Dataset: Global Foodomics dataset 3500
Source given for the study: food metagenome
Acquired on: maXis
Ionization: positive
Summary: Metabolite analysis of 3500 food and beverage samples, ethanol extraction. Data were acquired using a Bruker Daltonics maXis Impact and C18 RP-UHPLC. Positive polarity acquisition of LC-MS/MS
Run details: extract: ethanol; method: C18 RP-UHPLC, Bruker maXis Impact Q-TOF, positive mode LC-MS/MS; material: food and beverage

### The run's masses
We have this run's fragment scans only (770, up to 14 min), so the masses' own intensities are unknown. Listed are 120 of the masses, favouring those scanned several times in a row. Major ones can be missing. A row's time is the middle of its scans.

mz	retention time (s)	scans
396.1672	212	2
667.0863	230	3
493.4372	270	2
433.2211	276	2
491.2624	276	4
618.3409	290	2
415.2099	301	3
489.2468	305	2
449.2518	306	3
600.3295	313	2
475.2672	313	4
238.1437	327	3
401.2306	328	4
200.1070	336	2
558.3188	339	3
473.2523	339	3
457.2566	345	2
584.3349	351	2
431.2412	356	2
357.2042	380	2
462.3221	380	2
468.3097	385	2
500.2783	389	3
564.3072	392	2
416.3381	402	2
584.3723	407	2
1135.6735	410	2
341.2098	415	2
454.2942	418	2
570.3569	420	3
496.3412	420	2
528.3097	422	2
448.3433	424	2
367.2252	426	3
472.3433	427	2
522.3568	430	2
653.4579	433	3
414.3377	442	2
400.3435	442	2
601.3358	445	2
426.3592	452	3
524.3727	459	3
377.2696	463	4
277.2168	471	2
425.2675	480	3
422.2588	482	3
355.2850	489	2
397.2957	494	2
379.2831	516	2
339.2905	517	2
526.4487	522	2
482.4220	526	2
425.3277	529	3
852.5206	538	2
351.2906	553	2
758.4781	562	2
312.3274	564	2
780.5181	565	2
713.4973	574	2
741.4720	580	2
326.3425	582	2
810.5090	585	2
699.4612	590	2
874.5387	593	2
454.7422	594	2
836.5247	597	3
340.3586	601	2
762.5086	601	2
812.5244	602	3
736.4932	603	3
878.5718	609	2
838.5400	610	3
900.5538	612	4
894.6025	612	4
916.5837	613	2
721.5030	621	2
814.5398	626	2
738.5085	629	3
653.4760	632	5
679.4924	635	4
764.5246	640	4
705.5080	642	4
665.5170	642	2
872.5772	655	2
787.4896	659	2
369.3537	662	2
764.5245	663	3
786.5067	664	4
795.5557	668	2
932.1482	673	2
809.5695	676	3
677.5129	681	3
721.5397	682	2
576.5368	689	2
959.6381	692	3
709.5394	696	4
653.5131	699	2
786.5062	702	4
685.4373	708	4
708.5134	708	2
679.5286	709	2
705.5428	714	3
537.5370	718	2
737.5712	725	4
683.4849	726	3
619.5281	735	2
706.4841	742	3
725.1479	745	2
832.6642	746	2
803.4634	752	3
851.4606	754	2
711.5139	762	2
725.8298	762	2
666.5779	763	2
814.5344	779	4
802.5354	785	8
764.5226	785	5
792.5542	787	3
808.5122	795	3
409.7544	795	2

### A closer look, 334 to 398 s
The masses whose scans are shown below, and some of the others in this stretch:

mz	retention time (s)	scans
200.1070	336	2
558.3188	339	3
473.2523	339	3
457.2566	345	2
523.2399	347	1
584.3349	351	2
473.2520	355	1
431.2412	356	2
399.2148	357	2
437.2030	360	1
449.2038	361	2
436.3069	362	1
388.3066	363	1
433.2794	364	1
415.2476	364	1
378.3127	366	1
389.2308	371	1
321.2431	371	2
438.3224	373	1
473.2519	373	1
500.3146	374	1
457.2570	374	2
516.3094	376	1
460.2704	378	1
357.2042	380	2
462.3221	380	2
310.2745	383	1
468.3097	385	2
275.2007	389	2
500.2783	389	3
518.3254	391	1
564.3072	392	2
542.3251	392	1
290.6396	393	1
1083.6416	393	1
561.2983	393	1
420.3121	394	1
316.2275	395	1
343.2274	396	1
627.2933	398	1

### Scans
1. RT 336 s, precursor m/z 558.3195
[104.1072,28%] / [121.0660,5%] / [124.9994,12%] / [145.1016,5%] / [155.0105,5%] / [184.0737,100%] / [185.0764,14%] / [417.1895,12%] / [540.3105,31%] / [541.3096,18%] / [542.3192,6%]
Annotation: Ion C28H49NO8P+, likely [M+H]+ of C28H48NO8P; structure open. Confidence 0.89. Class: Glycerophospholipids.
Peak assignments:
- 104.1072 C5H14NO+
- 121.0660 C8H9O+
- 124.9994 C2H6O4P+
- 145.1016 C11H13+
- 155.0105 C3H8O5P+
- 540.3105 C28H47NO7P+ (loss of H2O)

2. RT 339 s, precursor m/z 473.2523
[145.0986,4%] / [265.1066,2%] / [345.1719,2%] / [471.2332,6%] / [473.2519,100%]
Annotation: Tentative composition C25H38NaO7+.

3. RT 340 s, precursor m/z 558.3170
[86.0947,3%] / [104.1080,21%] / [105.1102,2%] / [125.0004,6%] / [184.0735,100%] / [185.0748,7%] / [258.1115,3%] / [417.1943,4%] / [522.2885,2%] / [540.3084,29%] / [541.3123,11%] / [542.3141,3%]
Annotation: Ion C28H49NO8P+, likely [M+H]+ of C28H48NO8P; structure open. Confidence 0.90. Class: Glycerophospholipids.
Peak assignments:
- 104.1080 C5H14NO+
- 125.0004 C2H6O4P+
- 540.3084 C28H47NO7P+ (loss of H2O)

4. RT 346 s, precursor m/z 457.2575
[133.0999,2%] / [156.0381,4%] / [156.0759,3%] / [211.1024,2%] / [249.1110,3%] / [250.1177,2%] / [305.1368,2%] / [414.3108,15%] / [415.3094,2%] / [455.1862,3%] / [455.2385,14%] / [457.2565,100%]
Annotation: Tentative composition C25H38NaO6+.

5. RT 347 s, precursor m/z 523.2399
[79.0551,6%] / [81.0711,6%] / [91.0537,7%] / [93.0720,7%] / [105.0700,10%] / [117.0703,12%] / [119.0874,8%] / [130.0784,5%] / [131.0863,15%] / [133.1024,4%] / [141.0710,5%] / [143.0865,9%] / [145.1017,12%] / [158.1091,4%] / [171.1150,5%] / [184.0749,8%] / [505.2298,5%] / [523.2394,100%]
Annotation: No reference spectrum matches. Formula: undetermined. Mass differences fit H2O to 505.2298. By mass alone: 145.1017 C11H13+, 143.0865 C11H11+, 131.0863 C10H11+, 117.0703 C9H9+, 105.0700 C8H9+, 79.0551 C6H7+.

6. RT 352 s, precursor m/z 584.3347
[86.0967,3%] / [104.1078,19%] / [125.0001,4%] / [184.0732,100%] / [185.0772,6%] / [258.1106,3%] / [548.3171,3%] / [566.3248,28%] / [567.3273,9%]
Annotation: Ion C30H51NO8P+, likely [M+H]+ of C30H50NO8P; structure open. Confidence 0.95. Class: Glycerophospholipids.
Peak assignments:
- 104.1078 C5H14NO+
- 566.3248 C30H49NO7P+ (loss of H2O)

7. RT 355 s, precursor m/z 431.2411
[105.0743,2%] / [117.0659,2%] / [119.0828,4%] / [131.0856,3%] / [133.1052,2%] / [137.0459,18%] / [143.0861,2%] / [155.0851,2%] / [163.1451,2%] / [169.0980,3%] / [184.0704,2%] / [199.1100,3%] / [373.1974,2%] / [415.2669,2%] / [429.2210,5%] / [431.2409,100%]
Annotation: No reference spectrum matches. Formula: undetermined. By mass alone: 169.0980 C8H13N2O2+, 163.1451 C7H19N2O2+, 143.0861 C11H11+, 137.0459 C5H5N4O+, 131.0856 C10H11+, 117.0659 C4H9N2O2+.

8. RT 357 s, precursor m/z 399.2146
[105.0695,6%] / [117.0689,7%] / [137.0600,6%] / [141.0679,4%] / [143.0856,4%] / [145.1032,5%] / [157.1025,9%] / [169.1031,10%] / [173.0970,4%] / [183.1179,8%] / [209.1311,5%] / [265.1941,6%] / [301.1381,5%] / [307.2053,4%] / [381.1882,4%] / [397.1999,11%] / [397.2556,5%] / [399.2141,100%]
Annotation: The ion is C22H32NaO5+. Confidence 0.91.
Peak assignments:
- 105.0695 C8H9+
- 137.0600 C8H9O2+
- 143.0856 C11H11+
- 157.1025 C12H13+
- 173.0970 C12H13O+
- 183.1179 C14H15+
- 399.2141 precursor

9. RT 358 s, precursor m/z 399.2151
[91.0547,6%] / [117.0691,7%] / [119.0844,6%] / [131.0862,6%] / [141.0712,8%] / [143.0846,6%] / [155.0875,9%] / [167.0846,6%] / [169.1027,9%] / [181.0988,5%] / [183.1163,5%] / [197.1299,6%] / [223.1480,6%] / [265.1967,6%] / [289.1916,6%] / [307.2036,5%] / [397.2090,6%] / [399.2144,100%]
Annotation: Ion C22H32NaO5+, likely [M+Na]+ of C22H32O5; structure open.

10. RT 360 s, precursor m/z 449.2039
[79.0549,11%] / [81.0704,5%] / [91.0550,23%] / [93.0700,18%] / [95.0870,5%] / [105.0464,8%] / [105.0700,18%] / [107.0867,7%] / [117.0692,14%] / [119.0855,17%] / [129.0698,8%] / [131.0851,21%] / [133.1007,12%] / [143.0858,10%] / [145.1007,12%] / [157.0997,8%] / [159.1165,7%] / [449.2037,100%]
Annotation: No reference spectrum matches. Formula: undetermined. By mass alone: 143.0858 C11H11+, 129.0698 C10H9+, 119.0855 C9H11+, 105.0700 C8H9+, 93.0700 C7H9+, 91.0550 C7H7+, 81.0704 C6H9+, 79.0549 C6H7+.

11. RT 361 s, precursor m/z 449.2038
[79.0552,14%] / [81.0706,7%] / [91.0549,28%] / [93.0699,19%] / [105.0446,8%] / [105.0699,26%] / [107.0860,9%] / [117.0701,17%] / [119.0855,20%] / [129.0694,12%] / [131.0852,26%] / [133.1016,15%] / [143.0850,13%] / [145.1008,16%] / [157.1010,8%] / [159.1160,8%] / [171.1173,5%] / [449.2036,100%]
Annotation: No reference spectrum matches. Formula: undetermined. By mass alone: 171.1173 C13H15+, 157.1010 C12H13+, 133.1016 C10H13+, 131.0852 C10H11+, 119.0855 C9H11+, 117.0701 C9H9+, 107.0860 C8H11+, 105.0699 C8H9+, 105.0446 C6H5N2+, 93.0699 C7H9+, 91.0549 C7H7+, 81.0706 C6H9+.

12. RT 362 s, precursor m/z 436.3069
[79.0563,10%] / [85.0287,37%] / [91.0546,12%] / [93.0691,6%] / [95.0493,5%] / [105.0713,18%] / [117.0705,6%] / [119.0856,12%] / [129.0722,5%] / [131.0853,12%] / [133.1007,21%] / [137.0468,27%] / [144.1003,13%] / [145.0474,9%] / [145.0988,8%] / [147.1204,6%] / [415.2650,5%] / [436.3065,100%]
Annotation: The ion is C25H42NO5+. Confidence 0.94.
Peak assignments:
- 85.0287 C4H5O2+
- 91.0546 C7H7+
- 95.0493 C6H7O+
- 117.0705 C9H9+
- 119.0856 C9H11+
- 131.0853 C10H11+
- 133.1007 C10H13+
- 137.0468 C7H7NO2+•
- 436.3065 precursor

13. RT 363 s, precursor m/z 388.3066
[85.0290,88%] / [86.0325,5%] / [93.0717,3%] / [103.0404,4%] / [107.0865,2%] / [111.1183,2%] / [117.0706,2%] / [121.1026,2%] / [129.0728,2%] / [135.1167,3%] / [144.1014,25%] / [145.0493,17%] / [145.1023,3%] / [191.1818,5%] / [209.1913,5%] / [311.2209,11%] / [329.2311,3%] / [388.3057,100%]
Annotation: Lipid: CAR 14:0;O (C21H41NO5, [M+H]+).
Peak assignments:
- 85.0290 C4H5O2+
- 144.1014 C7H14NO2+
- 145.0493 C6H9O4+
- 209.1913 C14H25O+
- 388.3057 precursor

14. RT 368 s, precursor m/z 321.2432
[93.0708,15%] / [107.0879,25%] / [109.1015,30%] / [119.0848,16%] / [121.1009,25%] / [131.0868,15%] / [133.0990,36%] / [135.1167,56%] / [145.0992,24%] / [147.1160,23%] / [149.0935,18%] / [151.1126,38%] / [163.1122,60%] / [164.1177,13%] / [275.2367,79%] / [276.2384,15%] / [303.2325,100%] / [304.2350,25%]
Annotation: [M+H]+ of C20H32O3; a weak lead is 12,15-Epoxy-13,14-dimethyloctadeca-12,14,16-trienoic acid, CC=Cc1oc(CCCCCCCCCCC(=O)O)c(C)c1C or something close to it. Confidence 0.55.
Peak assignments:
- 93.0708 C7H9+
- 109.1015 C8H13+
- 121.1009 C9H13+
- 131.0868 C10H11+
- 135.1167 C10H15+
- 151.1126 C10H15O+
- 163.1122 C11H15O+
- 275.2367 C19H31O+ (loss of CH2O2)
- 303.2325 C20H31O2+ (loss of H2O)

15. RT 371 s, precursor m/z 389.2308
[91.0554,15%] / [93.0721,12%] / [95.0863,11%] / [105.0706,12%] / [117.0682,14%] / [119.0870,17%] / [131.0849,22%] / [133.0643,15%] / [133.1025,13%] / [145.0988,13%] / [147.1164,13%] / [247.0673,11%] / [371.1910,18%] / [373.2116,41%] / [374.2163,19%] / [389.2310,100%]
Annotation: Ion C21H34NaO5+, likely [M+Na]+ of C21H34O5; structure open. Confidence 0.79.
Peak assignments:
- 91.0554 C7H7+
- 95.0863 C7H11+
- 105.0706 C8H9+
- 131.0849 C10H11+
- 133.0643 C9H9O+
- 133.1025 C10H13+
- 147.1164 C11H15+
- 389.2310 precursor

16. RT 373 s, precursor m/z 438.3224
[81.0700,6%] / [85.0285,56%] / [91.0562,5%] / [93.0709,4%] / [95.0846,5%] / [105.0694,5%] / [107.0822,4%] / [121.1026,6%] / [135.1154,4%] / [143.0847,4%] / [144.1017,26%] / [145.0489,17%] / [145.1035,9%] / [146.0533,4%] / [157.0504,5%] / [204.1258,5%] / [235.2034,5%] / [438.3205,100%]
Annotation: [M+H]+ of CAR 18:3;O, C25H43NO5 (rule-based lipid annotation). The places of the oxygens and of any double bond are not determined.
Peak assignments:
- 81.0700 C6H9+
- 85.0285 C4H5O2+
- 93.0709 C7H9+
- 105.0694 C8H9+
- 144.1017 C7H14NO2+
- 157.0504 C7H9O4+
- 438.3205 precursor

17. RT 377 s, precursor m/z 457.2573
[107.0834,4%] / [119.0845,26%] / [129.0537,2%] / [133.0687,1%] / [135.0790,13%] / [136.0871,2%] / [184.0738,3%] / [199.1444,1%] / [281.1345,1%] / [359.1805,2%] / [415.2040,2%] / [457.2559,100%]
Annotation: Tentative composition C25H38NaO6+.

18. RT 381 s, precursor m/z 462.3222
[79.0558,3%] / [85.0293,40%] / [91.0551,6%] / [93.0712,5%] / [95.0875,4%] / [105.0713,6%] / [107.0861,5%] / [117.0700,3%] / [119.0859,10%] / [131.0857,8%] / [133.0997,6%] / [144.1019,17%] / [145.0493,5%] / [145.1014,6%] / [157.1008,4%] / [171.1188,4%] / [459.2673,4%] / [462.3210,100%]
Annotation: A weak lead: CAR 20:5;O, C27H43NO5, [M+H]+. Confidence 0.53.
Peak assignments:
- 85.0293 C4H5O2+
- 91.0551 C7H7+
- 107.0861 C8H11+
- 117.0700 C9H9+
- 119.0859 C9H11+
- 131.0857 C10H11+
- 144.1019 C7H14NO2+
- 145.0493 C6H9O4+
- 145.1014 C11H13+
- 157.1008 C12H13+
- 462.3210 precursor

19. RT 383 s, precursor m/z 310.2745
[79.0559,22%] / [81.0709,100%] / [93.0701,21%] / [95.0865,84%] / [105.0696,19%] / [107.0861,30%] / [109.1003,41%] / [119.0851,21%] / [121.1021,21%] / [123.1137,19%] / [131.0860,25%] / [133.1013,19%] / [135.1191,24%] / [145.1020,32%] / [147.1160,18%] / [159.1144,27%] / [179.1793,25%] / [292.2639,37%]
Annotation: The ion is C19H36NO2+. Confidence 1.00.
Peak assignments:
- 81.0709 C6H9+
- 93.0701 C7H9+
- 95.0865 C7H11+
- 105.0696 C8H9+
- 107.0861 C8H11+
- 119.0851 C9H11+
- 121.1021 C9H13+
- 131.0860 C10H11+
- 133.1013 C10H13+
- 145.1020 C11H13+
- 179.1793 C13H23+
- 292.2639 C19H34NO+ (loss of H2O)

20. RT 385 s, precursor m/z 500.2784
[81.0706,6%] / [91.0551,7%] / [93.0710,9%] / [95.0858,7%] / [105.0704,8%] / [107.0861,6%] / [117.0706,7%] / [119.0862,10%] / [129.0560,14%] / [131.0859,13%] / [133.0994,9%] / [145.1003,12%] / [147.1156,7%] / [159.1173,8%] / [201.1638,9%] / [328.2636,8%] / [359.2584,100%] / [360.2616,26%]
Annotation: lysophosphatidylethanolamine; LPE 20:5; C25H42NO7P; [M+H]+. The chain is known only by its carbons and double bonds.
Peak assignments:
- 81.0706 C6H9+
- 91.0551 C7H7+
- 93.0710 C7H9+
- 95.0858 C7H11+
- 105.0704 C8H9+
- 107.0861 C8H11+
- 117.0706 C9H9+
- 119.0862 C9H11+
- 131.0859 C10H11+
- 159.1173 C12H15+
- 201.1638 C15H21+
- 328.2636 C22H34NO+
- 359.2584 C23H35O3+

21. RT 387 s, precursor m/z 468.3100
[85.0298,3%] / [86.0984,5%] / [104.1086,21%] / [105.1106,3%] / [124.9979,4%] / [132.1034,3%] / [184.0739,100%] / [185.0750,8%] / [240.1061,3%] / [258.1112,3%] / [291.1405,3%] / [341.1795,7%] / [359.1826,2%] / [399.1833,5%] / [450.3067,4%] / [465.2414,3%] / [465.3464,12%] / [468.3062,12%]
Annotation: lysophosphatidylcholine; LPC 14:0; C22H46NO7P; [M+H]+.

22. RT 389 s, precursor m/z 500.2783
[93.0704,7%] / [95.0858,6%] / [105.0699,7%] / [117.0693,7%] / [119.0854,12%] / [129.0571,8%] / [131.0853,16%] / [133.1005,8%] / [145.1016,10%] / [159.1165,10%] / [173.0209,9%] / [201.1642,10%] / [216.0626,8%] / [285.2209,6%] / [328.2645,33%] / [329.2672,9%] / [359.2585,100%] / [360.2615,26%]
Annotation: lysophosphatidylethanolamine; LPE 20:5; C25H42NO7P; [M+H]+.
Peak assignments:
- 93.0704 C7H9+
- 95.0858 C7H11+
- 105.0699 C8H9+
- 117.0693 C9H9+
- 119.0854 C9H11+
- 131.0853 C10H11+
- 145.1016 C11H13+
- 159.1165 C12H15+
- 173.0209 C3H10O6P+
- 201.1642 C15H21+
- 285.2209 C20H29O+
- 328.2645 C22H34NO+
- 359.2585 C23H35O3+

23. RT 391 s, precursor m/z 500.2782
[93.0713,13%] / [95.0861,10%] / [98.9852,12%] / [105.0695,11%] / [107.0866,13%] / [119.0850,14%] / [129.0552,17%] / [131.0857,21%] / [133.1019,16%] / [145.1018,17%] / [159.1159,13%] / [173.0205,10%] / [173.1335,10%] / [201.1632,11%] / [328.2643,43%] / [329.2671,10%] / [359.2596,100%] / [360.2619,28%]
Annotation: [M+H]+ of LPE 20:5, C25H42NO7P (rule-based lipid annotation). The chain is known only by its carbons and double bonds.
Peak assignments:
- 95.0861 C7H11+
- 98.9852 H4O4P+
- 105.0695 C8H9+
- 107.0866 C8H11+
- 119.0850 C9H11+
- 129.0552 C6H9O3+
- 131.0857 C10H11+
- 133.1019 C10H13+
- 145.1018 C11H13+
- 173.0205 C3H10O6P+
- 173.1335 C13H17+
- 328.2643 C22H34NO+
- 359.2596 C23H35O3+

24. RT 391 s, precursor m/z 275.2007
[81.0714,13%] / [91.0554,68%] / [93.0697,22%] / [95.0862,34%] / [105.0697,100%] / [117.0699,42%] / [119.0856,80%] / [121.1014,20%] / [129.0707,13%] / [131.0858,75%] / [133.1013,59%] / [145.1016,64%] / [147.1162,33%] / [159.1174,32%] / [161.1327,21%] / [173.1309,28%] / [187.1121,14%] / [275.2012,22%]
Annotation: The ion is C18H27O2+. Confidence 1.00. Class: Fatty Acyls.
Peak assignments:
- 91.0554 C7H7+
- 93.0697 C7H9+
- 95.0862 C7H11+
- 105.0697 C8H9+
- 117.0699 C9H9+
- 119.0856 C9H11+
- 121.1014 C9H13+
- 129.0707 C10H9+
- 131.0858 C10H11+
- 133.1013 C10H13+
- 145.1016 C11H13+
- 147.1162 C11H15+
- 159.1174 C12H15+
- 161.1327 C12H17+
- 187.1121 C13H15O+ (loss of C5H12O)
- 275.2012 precursor

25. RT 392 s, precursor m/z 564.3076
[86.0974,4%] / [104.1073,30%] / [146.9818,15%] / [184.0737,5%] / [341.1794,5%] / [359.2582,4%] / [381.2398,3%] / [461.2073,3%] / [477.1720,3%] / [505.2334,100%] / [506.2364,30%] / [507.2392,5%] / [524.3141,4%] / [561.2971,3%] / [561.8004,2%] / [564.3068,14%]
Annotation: Likely the lipid LPC 20:5 (C28H48NO7P, [M+Na]+). Confidence 0.73.
Peak assignments:
- 86.0974 C5H12N+
- 104.1073 C5H14NO+
- 146.9818 C2H5NaO4P+
- 505.2334 C25H39NaO7P+ (loss of C3H9N)
- 564.3068 precursor

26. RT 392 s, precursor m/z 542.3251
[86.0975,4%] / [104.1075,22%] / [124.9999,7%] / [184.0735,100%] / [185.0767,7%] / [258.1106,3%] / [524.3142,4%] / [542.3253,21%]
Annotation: Comes out with scan 25, and the two masses fit one molecule, C28H48NO7P, as [M+Na]+ there and [M+H]+ here. Level 3: LPC 20:5 | C28H48NO7P | [M+H]+.
Peak assignments:
- 86.0975 C5H12N+
- 104.1075 C5H14NO+
- 124.9999 C2H6O4P+
- 524.3142 C28H47NO6P+ (loss of H2O)
- 542.3253 precursor

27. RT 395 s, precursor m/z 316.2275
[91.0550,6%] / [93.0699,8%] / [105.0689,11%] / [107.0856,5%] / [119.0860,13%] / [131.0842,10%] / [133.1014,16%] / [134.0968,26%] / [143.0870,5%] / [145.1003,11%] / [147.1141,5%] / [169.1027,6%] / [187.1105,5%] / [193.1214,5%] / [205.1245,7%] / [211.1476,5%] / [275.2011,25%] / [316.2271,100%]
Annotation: The ion is C20H30NO2+.

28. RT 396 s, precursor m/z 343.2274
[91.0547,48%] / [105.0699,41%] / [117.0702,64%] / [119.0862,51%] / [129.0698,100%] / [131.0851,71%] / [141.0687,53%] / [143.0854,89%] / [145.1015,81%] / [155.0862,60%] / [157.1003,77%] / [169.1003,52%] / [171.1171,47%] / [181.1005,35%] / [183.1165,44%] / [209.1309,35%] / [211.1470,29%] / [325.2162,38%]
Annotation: The ion is C22H31O3+. Confidence 1.00.
Possible structures for C22H32O4 [M+H-H2O]+ (probability):
- 0.28 Iloprost, CC#CCC(C)C(O)C=CC1C(O)CC2CC(=CCCCC(=O)O)CC21
- 0.72 other
Peak assignments:
- 91.0547 C7H7+
- 105.0699 C8H9+
- 117.0702 C9H9+
- 119.0862 C9H11+
- 129.0698 C10H9+
- 131.0851 C10H11+
- 143.0854 C11H11+
- 145.1015 C11H13+
- 155.0862 C12H11+
- 171.1171 C13H15+
- 183.1165 C14H15+
- 325.2162 C22H29O2+ (loss of H2O)

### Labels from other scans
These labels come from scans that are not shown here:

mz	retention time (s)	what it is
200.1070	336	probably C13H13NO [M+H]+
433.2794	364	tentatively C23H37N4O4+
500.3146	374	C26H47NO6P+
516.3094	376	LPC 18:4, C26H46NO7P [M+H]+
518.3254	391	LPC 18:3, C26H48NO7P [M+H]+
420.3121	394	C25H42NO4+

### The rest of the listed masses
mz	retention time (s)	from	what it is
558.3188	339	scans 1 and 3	probably C28H48NO8P [M+H]+
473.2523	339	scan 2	tentatively C25H38NaO7+
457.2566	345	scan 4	tentatively C25H38NaO6+
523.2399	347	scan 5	no label
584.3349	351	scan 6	probably C30H50NO8P [M+H]+
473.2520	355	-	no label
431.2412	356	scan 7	no label
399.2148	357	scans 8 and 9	probably C22H32O5 [M+Na]+
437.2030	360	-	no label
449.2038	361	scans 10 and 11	no label
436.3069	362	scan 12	C25H42NO5+
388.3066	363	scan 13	CAR 14:0;O, C21H41NO5 [M+H]+
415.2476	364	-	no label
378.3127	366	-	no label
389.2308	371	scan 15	probably C21H34O5 [M+Na]+
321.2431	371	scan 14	tentatively 12,15-Epoxy-13,14-dimethyloctadeca-12,14,16-trienoic acid or an isomer, C20H32O3 [M+H]+
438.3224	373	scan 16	CAR 18:3;O, C25H43NO5 [M+H]+
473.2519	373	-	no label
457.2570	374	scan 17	tentatively C25H38NaO6+
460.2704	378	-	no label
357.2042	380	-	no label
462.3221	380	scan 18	tentatively CAR 20:5;O, C27H43NO5 [M+H]+
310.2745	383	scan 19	C19H36NO2+
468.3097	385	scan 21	LPC 14:0, C22H46NO7P [M+H]+
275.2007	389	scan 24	C18H27O2+
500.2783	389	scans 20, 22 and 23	LPE 20:5, C25H42NO7P [M+H]+
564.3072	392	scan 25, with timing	probably [M+Na]+ of the molecule that gives 542.3251 (LPC 20:5)
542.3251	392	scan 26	LPC 20:5, C28H48NO7P [M+H]+
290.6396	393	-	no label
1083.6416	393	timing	probably [2M+H]+ of the molecule that gives 542.3251 (LPC 20:5)
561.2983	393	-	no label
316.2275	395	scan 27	probably C20H30NO2+
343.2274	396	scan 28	C22H31O3+
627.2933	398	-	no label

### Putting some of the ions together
- At 392 s, 3 masses probably come from one molecule, LPC 20:5 (C28H48NO7P): 542.3251 [M+H]+, 564.3072 [M+Na]+ and 1083.6416 [2M+H]+.